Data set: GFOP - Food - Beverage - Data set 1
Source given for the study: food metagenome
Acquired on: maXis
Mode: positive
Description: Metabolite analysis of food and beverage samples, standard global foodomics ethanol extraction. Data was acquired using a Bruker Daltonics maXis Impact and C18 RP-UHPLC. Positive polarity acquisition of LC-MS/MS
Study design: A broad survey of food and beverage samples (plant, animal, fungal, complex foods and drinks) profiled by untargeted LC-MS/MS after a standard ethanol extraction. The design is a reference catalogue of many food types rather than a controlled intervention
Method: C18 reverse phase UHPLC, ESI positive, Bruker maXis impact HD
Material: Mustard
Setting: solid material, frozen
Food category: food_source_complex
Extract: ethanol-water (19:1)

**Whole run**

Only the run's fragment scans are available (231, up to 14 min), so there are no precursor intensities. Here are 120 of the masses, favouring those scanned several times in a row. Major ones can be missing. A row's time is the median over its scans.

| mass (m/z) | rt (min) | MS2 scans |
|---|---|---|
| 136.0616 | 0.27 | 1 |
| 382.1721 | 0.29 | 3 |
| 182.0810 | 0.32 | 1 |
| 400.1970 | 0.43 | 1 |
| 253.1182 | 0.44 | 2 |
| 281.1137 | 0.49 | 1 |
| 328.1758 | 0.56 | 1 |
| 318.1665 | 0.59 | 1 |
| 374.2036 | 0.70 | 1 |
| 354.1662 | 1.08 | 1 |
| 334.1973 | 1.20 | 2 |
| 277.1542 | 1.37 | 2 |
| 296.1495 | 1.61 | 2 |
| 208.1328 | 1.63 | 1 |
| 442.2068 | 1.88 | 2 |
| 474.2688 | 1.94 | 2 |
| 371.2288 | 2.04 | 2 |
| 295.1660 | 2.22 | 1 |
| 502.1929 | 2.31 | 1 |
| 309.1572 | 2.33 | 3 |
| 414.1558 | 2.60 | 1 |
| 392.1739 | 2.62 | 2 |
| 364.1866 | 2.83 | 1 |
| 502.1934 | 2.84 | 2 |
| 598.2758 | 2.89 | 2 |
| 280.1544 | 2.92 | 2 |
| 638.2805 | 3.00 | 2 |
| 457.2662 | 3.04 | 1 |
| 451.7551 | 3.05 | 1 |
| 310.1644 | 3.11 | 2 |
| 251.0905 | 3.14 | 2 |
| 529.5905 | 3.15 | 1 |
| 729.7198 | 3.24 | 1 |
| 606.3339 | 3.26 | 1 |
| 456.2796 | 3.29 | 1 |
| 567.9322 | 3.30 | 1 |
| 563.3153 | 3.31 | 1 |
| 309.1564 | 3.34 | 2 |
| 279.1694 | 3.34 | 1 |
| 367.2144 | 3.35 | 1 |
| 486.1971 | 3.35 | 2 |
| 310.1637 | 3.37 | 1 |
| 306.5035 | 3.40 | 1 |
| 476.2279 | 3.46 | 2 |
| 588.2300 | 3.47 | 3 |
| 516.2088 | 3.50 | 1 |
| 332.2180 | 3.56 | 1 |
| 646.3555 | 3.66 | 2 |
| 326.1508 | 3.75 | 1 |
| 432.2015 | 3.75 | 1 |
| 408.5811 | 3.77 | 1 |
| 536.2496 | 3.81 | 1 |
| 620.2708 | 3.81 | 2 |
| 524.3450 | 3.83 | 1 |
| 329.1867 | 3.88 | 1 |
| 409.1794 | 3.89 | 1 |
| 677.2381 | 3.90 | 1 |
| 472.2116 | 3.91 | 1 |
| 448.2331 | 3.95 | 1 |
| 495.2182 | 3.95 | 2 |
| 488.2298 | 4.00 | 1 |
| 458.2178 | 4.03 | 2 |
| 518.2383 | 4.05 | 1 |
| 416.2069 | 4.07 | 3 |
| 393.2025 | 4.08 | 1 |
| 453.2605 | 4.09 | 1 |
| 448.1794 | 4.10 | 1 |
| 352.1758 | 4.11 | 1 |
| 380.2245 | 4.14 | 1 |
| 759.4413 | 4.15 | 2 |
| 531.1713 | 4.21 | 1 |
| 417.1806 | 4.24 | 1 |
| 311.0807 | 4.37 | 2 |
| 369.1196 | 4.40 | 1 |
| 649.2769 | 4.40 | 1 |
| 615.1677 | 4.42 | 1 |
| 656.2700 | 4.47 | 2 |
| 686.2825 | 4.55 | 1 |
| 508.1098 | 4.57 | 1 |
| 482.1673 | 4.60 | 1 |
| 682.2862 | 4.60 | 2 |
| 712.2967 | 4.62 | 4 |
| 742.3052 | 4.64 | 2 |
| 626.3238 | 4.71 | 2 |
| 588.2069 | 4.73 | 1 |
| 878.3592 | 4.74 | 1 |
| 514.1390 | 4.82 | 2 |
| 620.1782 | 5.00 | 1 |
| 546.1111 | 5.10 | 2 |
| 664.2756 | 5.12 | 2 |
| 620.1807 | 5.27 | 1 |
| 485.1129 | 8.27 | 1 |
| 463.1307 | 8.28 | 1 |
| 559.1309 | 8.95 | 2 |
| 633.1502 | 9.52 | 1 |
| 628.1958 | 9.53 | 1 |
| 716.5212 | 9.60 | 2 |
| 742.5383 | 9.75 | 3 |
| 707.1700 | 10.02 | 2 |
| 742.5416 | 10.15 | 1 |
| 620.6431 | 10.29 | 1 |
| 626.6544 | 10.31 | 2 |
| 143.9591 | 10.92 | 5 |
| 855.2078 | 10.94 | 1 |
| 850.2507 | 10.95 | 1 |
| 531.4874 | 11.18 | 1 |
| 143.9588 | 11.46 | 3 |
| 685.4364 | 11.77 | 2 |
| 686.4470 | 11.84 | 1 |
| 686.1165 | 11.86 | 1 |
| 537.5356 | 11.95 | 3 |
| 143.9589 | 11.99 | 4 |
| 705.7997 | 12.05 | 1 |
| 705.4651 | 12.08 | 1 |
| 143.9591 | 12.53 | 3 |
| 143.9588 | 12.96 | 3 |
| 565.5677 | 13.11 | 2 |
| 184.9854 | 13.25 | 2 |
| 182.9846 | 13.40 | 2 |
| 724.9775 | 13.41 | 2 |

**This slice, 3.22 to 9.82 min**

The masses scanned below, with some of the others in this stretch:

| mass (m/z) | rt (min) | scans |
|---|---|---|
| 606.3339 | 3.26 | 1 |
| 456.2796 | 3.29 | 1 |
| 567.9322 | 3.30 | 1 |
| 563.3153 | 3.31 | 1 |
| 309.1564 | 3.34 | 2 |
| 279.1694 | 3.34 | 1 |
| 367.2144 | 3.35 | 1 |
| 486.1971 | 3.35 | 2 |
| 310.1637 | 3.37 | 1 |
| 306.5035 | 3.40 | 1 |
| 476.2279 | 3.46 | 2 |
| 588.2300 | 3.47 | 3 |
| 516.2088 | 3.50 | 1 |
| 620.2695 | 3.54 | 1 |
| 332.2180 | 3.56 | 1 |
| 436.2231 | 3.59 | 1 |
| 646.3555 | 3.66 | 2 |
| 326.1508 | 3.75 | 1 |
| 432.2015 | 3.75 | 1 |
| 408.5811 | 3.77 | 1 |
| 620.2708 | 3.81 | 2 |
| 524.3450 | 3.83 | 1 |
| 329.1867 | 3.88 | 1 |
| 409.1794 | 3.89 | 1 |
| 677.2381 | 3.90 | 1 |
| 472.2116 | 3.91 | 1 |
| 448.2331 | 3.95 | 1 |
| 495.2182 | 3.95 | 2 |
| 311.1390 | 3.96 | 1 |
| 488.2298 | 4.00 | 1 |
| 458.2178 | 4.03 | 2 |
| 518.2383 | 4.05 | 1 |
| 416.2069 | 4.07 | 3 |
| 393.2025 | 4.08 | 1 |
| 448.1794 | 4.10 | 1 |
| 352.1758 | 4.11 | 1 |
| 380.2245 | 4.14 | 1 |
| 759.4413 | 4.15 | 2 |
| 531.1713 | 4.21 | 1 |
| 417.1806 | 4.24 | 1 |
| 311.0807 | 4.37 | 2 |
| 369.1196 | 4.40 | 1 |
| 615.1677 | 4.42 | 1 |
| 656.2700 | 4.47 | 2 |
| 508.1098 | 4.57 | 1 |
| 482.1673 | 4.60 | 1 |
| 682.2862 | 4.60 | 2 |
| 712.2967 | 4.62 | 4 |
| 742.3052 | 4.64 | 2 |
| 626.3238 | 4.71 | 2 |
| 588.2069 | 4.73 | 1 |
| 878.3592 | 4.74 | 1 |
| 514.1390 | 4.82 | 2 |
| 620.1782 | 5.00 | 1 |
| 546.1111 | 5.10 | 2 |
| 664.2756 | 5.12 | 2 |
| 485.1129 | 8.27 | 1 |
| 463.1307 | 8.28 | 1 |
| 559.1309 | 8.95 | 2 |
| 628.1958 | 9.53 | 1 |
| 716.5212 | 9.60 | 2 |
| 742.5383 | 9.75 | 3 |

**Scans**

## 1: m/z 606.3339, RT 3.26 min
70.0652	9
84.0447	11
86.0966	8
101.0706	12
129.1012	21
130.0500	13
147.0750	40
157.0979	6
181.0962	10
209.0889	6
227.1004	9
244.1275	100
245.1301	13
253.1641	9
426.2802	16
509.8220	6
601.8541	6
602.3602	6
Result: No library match. Formula: undetermined. Fragments with one fitting formula: 130.0500 C5H8NO3+, 101.0706 C4H9N2O+, 86.0966 C5H12N+, 84.0447 C4H6NO+, 70.0652 C4H8N+.

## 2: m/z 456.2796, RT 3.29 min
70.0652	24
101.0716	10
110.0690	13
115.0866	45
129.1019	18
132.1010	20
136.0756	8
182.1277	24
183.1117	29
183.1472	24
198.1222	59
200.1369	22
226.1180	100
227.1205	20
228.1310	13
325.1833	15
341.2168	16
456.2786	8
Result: C21H38N5O6+; most likely C21H37N5O6 as [M+H]+. No structure assigned.
Peak assignments: 70.0652: C4H8N+; 101.0716: C4H9N2O+; 115.0866: C5H11N2O+; 129.1019: C6H13N2O+; 132.1010: C6H14NO2+; 136.0756: C8H10NO+; 182.1277: C9H16N3O+; 226.1180: C10H16N3O3+; 228.1310: C5H18N5O5+; 341.2168: C16H29N4O4+; 456.2786: precursor
Structure candidates for C21H37N5O6 [M+H]+, most likely first: CC(C)CC(NC(=O)C(NC(=O)C(CCC(N)=O)NC(=O)C1CCCN1)C(C)C)C(=O)O (in silico) 0.08; CCC(C)C(NC(=O)C(NC(=O)C(CCC(N)=O)NC(=O)C1CCCN1)C(C)C)C(=O)O (in silico) 0.07; not listed 0.85

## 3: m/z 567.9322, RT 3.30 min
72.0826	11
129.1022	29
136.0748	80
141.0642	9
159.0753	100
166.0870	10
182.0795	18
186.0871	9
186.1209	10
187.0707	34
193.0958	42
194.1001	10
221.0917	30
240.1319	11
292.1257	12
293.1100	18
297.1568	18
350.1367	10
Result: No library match. Formula: undetermined.

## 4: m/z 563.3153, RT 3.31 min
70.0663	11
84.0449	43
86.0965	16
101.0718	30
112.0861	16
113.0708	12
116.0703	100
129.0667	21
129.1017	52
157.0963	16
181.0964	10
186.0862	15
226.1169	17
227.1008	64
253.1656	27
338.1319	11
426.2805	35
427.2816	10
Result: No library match. Formula: undetermined. Fragments with one fitting formula: 116.0703 C5H10NO2+, 113.0708 C5H9N2O+, 101.0718 C4H9N2O+, 86.0965 C5H12N+, 84.0449 C4H6NO+. Often a marker: 86.0965 (leucine or isoleucine immonium), 84.0449 (glutamate or glutamine fragment); isomers are possible.

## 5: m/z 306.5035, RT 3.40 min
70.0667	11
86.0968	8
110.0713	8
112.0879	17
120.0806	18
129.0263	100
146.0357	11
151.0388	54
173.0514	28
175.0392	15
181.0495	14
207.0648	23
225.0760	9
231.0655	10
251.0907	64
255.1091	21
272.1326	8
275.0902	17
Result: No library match. Formula: undetermined. Fragments with one fitting formula: 86.0968 C5H12N+.

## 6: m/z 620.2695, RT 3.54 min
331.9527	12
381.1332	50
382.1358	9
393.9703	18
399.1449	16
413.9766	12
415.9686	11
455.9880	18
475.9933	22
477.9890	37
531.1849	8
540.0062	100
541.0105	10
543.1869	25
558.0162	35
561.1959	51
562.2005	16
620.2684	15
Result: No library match. Formula: undetermined. Precursor loses C3H9N to 561.1959.

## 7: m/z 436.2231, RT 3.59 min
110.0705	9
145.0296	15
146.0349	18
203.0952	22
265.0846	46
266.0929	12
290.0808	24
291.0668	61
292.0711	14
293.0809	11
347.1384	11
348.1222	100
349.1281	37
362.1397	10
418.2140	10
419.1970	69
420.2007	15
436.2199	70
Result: C25H30N3O4+; most likely C25H29N3O4 as [M+H]+. No structure assigned.
Peak assignments: 110.0705: C5H8N3+; 146.0349: C7H4N3O+; 203.0952: C12H13NO2+•; 266.0929: C15H12N3O2+; 290.0808: C18H12NO3+; 291.0668: C18H11O4+; 293.0809: C18H13O4+; 347.1384: C21H19N2O3+; 348.1222: C21H18NO4+; 362.1397: C22H20NO4+; 418.2140: C25H28N3O3+; 419.1970: C25H27N2O4+; 436.2199: precursor
Structure candidates for C25H29N3O4 [M+H]+, most likely first: Cadabicine, O=C1C=Cc2ccc(O)c(c2)Oc2ccc(cc2)C=CC(=O)NCCCNCCCCN1 0.28; O=C1C=Cc2ccc(cc2)Oc2cc(ccc2O)C=CC(=O)NCCCNCCCCN1 (in silico) 0.08; not listed 0.64

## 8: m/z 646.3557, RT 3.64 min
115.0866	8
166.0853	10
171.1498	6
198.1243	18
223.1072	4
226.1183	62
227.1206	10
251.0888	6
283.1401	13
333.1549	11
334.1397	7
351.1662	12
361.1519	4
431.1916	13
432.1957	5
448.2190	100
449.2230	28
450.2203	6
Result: [M+H]+ of C31H47N7O8; probably CC(C)C(N)C(=O)NC(C(=O)N1CCCC1C(=O)NC(CCC(N)=O)C(=O)NCC(=O)NC(Cc1ccccc1)C(=O)O)C(C)C or a near isomer. Likely class: Polypeptides.
Peak assignments: 115.0866: C5H11N2O+; 166.0853: C9H12NO2+; 171.1498: C9H19N2O+; 198.1243: C9H16N3O2+; 223.1072: C11H15N2O3+; 226.1183: C10H16N3O3+; 351.1662: C16H23N4O5+; 431.1916: C21H27N4O6+; 448.2190: C21H30N5O6+

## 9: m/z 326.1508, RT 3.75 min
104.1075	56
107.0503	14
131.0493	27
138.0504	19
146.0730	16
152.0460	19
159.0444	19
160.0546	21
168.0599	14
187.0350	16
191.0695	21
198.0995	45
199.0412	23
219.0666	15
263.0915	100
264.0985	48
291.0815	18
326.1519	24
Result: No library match. Formula: undetermined. Fragments with one fitting formula: 104.1075 C5H14NO+. Often a marker: 104.1075 (choline); isomers are possible.

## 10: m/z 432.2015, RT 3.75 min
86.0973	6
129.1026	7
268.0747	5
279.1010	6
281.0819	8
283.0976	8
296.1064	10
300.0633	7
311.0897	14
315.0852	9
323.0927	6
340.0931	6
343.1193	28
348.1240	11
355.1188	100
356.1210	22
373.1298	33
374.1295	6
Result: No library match. Formula: undetermined. Fragments with one fitting formula: 129.1026 C6H13N2O+, 86.0973 C5H12N+.

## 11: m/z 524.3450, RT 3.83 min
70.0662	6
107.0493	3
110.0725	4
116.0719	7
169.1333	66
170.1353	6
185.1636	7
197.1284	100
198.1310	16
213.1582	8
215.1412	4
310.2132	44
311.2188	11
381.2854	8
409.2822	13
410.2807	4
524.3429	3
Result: C26H46N5O6+; most likely C26H45N5O6 as [M+H]+. No structure assigned. Likely class: Polypeptides.
Peak assignments: 169.1333: C9H17N2O+; 197.1284: C10H17N2O2+; 310.2132: C16H28N3O3+; 381.2854: C20H37N4O3+; 409.2822: C21H37N4O4+; 410.2807: C25H36N3O2+; 524.3429: precursor
Structure candidates for C26H45N5O6 [M+H]+, most likely first: CC(C)CC(NC(=O)C(N)C(C)C)C(=O)N1CCCC1C(=O)NC(C(=O)N1CCCC1C(=O)O)C(C)C 0.45; CCC(C)C(NC(=O)C(N)C(C)C)C(=O)N1CCCC1C(=O)NC(C(=O)N1CCCC1C(=O)O)C(C)C (in silico) 0.05; not listed 0.50

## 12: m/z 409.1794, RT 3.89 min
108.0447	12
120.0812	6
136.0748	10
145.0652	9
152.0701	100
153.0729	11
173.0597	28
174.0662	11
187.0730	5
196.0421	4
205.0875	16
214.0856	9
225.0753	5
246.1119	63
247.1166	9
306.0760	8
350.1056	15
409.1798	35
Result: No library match. Formula: undetermined. Precursor loses C3H9N to 350.1056. Fragments with one fitting formula: 120.0812 C8H10N+, 108.0447 C6H6NO+.

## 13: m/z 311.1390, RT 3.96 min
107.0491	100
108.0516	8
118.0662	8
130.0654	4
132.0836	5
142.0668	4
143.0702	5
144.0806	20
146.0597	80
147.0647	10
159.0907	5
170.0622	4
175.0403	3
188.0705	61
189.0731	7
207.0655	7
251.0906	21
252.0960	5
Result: C18H19N2O3+; most likely C18H18N2O3 as [M+H]+. No structure assigned.
Peak assignments: 107.0491: C7H7O+; 143.0702: C7H11O3+; 144.0806: C10H10N+; 146.0597: C9H8NO+; 159.0907: C10H11N2+; 188.0705: C11H10NO2+

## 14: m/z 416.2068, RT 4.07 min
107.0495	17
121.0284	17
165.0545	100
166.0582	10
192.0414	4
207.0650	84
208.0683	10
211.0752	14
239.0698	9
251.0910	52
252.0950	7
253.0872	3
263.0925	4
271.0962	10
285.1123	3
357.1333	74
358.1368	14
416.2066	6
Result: Tentative composition C23H30NO6+.
Peak assignments: 107.0495: C7H7O+; 121.0284: C7H5O2+; 165.0545: C9H9O3+; 207.0650: C11H11O4+; 211.0752: C14H11O2+; 239.0698: C15H11O3+; 251.0910: C13H15O5+; 263.0925: C14H15O5+; 271.0962: C16H15O4+; 357.1333: C20H21O6+; 416.2066: precursor

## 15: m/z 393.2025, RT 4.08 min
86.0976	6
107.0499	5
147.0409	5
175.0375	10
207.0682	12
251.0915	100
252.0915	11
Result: Composition C20H29N2O6+; not identified further. This ion alone may not settle the call.
Peak assignments: 107.0499: C7H7O+; 147.0409: C4H7N2O4+; 207.0682: C14H9NO+•; 251.0915: C13H15O5+

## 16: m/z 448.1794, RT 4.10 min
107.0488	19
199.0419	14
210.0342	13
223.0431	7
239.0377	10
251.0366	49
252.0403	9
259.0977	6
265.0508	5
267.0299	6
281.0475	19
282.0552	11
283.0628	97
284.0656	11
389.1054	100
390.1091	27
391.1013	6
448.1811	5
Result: Tentative composition C23H30NO6S+.
Peak assignments: 107.0488: C7H7O+; 199.0419: C9H11O3S+; 223.0431: C11H11O3S+; 239.0377: C11H11O4S+; 251.0366: C12H11O4S+; 259.0977: C15H15O4+; 281.0475: C13H13O5S+; 282.0552: C13H14O5S+•; 283.0628: C13H15O5S+; 389.1054: C20H21O6S+; 448.1811: precursor
Structure candidates for C23H30NO6S [M]+, most likely first: COc1cc(C=C(SCc2ccc(O)cc2)C(=O)OCC[N+](C)(C)C)cc(OC)c1O (in silico) 0.15; not listed 0.85

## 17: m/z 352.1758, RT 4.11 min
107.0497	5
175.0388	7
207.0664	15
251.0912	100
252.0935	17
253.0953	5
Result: Composition C18H26NO6+; not identified further.
Peak assignments: 107.0497: C7H7O+; 175.0388: C10H7O3+; 207.0664: C11H11O4+; 251.0912: C13H15O5+

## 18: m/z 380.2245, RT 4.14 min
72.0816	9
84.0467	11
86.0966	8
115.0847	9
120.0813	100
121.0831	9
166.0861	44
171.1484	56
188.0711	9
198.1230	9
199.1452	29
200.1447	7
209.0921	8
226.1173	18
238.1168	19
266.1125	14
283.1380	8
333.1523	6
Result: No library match. Formula: undetermined. Fragments with one fitting formula: 120.0813 C8H10N+, 86.0966 C5H12N+, 72.0816 C4H10N+. Often a marker: 120.0813 (phenylalanine immonium); isomers are possible.

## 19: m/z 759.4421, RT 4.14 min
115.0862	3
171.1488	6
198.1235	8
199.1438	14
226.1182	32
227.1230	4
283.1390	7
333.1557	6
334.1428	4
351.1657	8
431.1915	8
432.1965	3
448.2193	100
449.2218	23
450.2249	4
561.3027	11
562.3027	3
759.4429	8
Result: C37H59N8O9+; most likely C37H58N8O9 as [M+H]+. No structure assigned.
Peak assignments: 171.1488: C9H19N2O+; 198.1235: C9H16N3O2+; 199.1438: C10H19N2O2+; 226.1182: C10H16N3O3+; 431.1915: C21H27N4O6+; 448.2193: C21H30N5O6+; 759.4429: precursor

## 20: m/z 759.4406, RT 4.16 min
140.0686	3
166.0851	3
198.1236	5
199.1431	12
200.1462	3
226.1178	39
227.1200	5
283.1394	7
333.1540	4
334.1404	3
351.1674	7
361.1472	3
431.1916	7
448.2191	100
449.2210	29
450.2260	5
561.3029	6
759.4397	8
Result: C37H59N8O9+; most likely C37H58N8O9 as [M+H]+. No structure assigned.
Peak assignments: 198.1236: C9H16N3O2+; 199.1431: C10H19N2O2+; 226.1178: C10H16N3O3+; 431.1916: C21H27N4O6+; 448.2191: C21H30N5O6+; 759.4397: precursor

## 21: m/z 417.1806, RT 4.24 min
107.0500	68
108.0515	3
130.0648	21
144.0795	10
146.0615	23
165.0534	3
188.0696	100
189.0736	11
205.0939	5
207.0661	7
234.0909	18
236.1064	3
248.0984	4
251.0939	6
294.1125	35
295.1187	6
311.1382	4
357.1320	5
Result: C25H25N2O4+; most likely C25H24N2O4 as [M+H]+. No structure assigned.
Peak assignments: 107.0500: C7H7O+; 130.0648: C9H8N+; 188.0696: C11H10NO2+; 207.0661: C11H11O4+; 234.0909: C16H12NO+; 294.1125: C18H16NO3+; 311.1382: C18H19N2O3+

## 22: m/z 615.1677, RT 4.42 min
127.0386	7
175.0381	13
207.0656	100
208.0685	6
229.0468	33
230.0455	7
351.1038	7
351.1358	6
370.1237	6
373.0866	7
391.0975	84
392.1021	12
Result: Tentatively Disinapoyl Hexoside, COc1cc(C=CC(=O)OC2OC(CO)C(O)C(O)C2OC(=O)C=Cc2cc(OC)c(O)c(OC)c2)cc(OC)c1O or a related isomer (C28H32O14, [M+Na]+). Likely class: Cinnamic acids and derivatives.
Peak assignments: 127.0386: C6H7O3+; 175.0381: C10H7O3+; 207.0656: C11H11O4+; 229.0468: C11H10NaO4+; 351.1038: C15H20NaO8+; 391.0975: C17H20NaO9+

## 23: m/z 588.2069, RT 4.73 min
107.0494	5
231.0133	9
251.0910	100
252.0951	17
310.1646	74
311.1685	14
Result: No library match. Formula candidates: C22H39NO15P+ 0.12. Fragments with one fitting formula: 107.0494 C7H7O+.

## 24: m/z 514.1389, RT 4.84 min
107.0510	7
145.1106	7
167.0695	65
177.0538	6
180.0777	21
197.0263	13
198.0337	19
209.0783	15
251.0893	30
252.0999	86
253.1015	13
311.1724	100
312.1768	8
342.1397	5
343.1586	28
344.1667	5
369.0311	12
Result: Formula only (level 4): ion C18H27F2N3O10P+; adduct uncertain.
Peak assignments: 107.0510: C4H8FO2+; 167.0695: C9H11O3+; 177.0538: C10H9O3+; 209.0783: C12H11F2O+; 251.0893: C14H13F2O2+

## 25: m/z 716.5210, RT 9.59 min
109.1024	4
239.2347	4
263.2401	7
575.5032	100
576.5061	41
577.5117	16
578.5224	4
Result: Level 3: PE 34:2 | C39H74NO8P | [M+H]+.
Peak assignments: 575.5032: C37H67O4+

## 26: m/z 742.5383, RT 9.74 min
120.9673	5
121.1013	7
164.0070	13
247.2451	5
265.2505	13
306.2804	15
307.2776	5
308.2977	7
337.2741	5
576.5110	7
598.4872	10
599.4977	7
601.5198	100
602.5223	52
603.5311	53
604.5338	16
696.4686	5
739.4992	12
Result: phosphatidylethanolamine; PE 36:3; C41H76NO8P; [M+H]+. Sum composition; the individual chains are not resolved.
Peak assignments: 121.1013: C9H13+; 306.2804: C20H36NO+; 337.2741: C21H37O3+; 601.5198: C39H69O4+; 603.5311: C39H71O4+

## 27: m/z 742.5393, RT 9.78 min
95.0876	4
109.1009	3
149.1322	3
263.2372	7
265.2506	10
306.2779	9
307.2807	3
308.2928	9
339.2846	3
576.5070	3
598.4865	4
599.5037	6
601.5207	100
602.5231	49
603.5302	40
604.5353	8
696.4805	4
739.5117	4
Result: Fragments are those of a phosphatidylethanolamine. Mass fits PE 36:3, C41H76NO8P, as [M+H]+. Only the total of carbons and double bonds is known.
Peak assignments: 263.2372: C18H31O+; 306.2779: C20H36NO+; 308.2928: C20H38NO+; 599.5037: C39H67O4+; 601.5207: C39H69O4+

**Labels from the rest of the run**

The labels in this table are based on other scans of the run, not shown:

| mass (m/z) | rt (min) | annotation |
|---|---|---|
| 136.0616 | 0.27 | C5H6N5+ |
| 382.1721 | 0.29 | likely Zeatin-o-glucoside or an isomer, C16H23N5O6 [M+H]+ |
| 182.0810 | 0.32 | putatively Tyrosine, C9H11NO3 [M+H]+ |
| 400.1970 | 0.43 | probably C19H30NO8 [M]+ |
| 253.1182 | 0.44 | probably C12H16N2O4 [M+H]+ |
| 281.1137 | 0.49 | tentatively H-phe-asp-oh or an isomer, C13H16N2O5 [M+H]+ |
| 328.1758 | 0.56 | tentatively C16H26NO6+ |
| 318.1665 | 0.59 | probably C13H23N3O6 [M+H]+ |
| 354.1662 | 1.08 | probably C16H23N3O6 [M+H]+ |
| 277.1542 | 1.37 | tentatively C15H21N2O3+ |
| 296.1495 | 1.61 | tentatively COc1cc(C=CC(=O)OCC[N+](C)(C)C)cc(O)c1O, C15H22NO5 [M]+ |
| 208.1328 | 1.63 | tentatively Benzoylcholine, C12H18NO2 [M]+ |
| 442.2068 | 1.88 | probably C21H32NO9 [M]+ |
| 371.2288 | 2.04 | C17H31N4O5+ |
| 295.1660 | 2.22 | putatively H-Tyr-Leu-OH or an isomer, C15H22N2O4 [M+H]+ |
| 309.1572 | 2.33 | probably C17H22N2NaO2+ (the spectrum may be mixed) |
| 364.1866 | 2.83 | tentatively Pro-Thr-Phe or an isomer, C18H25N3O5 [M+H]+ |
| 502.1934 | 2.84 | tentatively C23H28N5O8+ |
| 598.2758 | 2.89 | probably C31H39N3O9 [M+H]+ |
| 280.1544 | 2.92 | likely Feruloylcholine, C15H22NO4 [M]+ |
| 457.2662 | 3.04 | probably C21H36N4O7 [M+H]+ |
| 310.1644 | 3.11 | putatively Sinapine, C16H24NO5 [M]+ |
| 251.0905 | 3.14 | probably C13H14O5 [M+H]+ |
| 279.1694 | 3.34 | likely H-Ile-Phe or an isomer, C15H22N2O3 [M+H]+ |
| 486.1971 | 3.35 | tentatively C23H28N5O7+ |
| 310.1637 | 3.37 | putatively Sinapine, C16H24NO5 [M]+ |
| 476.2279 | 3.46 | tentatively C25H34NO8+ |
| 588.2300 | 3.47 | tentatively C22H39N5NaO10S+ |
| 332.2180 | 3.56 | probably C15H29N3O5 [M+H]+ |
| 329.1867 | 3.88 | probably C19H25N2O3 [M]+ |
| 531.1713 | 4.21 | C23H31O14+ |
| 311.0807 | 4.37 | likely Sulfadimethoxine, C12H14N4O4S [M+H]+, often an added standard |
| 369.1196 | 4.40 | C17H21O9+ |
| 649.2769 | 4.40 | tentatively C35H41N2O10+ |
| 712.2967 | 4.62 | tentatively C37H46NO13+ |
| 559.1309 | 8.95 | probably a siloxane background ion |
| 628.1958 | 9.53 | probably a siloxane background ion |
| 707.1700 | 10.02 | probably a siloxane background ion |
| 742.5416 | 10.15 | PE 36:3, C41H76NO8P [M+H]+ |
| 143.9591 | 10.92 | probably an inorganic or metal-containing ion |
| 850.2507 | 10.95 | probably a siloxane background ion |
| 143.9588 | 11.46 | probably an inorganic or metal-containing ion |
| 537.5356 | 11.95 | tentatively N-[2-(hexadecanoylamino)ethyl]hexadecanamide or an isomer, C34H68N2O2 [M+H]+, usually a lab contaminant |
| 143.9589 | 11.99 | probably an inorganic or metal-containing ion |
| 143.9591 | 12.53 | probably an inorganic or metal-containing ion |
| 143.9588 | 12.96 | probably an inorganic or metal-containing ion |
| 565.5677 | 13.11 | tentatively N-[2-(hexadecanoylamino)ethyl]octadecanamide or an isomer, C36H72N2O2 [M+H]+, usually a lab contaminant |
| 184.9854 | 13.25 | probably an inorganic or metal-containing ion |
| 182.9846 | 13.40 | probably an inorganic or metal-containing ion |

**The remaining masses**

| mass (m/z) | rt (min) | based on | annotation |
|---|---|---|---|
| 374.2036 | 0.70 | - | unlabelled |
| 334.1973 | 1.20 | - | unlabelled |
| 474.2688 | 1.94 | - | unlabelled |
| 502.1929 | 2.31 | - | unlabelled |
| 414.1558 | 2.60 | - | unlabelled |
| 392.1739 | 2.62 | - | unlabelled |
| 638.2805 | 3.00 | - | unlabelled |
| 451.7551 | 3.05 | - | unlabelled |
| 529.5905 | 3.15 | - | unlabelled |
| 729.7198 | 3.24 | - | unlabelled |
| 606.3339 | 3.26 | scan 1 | unlabelled |
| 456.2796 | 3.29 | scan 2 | probably C21H37N5O6 [M+H]+ |
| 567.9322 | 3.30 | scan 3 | unlabelled |
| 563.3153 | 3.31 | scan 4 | unlabelled |
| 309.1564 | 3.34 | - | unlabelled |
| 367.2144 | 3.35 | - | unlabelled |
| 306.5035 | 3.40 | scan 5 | unlabelled |
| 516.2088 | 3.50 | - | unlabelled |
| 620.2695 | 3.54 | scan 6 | unlabelled |
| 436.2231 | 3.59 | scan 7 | probably C25H29N3O4 [M+H]+ |
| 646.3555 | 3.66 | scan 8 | likely CC(C)C(N)C(=O)NC(C(=O)N1CCCC1C(=O)NC(CCC(N)=O)C(=O)NCC(=O)NC(Cc1ccccc1)C(=O)O)C(C)C or an isomer, C31H47N7O8 [M+H]+ |
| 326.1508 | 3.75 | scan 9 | unlabelled |
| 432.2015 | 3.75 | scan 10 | unlabelled |
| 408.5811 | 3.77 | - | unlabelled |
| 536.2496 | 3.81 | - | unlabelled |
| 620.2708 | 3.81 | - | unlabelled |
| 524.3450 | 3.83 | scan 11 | probably C26H45N5O6 [M+H]+ |
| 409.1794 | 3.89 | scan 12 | unlabelled |
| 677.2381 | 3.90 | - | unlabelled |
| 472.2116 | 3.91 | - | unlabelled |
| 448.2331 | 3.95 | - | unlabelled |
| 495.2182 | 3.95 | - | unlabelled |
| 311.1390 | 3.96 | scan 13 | probably C18H18N2O3 [M+H]+ |
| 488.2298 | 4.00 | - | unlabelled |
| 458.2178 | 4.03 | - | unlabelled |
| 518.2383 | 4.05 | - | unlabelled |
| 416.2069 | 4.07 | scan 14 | tentatively C23H30NO6+ |
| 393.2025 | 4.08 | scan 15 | probably C20H29N2O6+ |
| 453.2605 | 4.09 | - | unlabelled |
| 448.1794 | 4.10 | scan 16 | tentatively C23H30NO6S+ |
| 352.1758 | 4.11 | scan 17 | C18H26NO6+ |
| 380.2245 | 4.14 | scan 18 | unlabelled |
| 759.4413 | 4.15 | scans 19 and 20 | probably C37H58N8O9 [M+H]+ |
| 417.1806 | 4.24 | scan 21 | probably C25H24N2O4 [M+H]+ |
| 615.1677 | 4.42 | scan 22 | tentatively Disinapoyl Hexoside or an isomer, C28H32O14 [M+Na]+ |
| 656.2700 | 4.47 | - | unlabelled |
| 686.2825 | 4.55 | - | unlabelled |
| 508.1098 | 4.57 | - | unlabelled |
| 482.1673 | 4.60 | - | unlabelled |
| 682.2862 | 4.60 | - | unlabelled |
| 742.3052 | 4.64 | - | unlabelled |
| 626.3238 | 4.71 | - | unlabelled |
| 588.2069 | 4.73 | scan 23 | unlabelled |
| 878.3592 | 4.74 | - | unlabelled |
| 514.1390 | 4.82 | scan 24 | C18H27F2N3O10P+ |
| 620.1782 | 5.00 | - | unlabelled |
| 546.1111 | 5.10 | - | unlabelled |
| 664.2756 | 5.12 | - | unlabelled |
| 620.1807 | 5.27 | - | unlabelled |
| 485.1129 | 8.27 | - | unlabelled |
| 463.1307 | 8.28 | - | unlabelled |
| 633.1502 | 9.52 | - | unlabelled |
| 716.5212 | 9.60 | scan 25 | PE 34:2, C39H74NO8P [M+H]+ |
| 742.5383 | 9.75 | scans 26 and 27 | PE 36:3, C41H76NO8P [M+H]+ |
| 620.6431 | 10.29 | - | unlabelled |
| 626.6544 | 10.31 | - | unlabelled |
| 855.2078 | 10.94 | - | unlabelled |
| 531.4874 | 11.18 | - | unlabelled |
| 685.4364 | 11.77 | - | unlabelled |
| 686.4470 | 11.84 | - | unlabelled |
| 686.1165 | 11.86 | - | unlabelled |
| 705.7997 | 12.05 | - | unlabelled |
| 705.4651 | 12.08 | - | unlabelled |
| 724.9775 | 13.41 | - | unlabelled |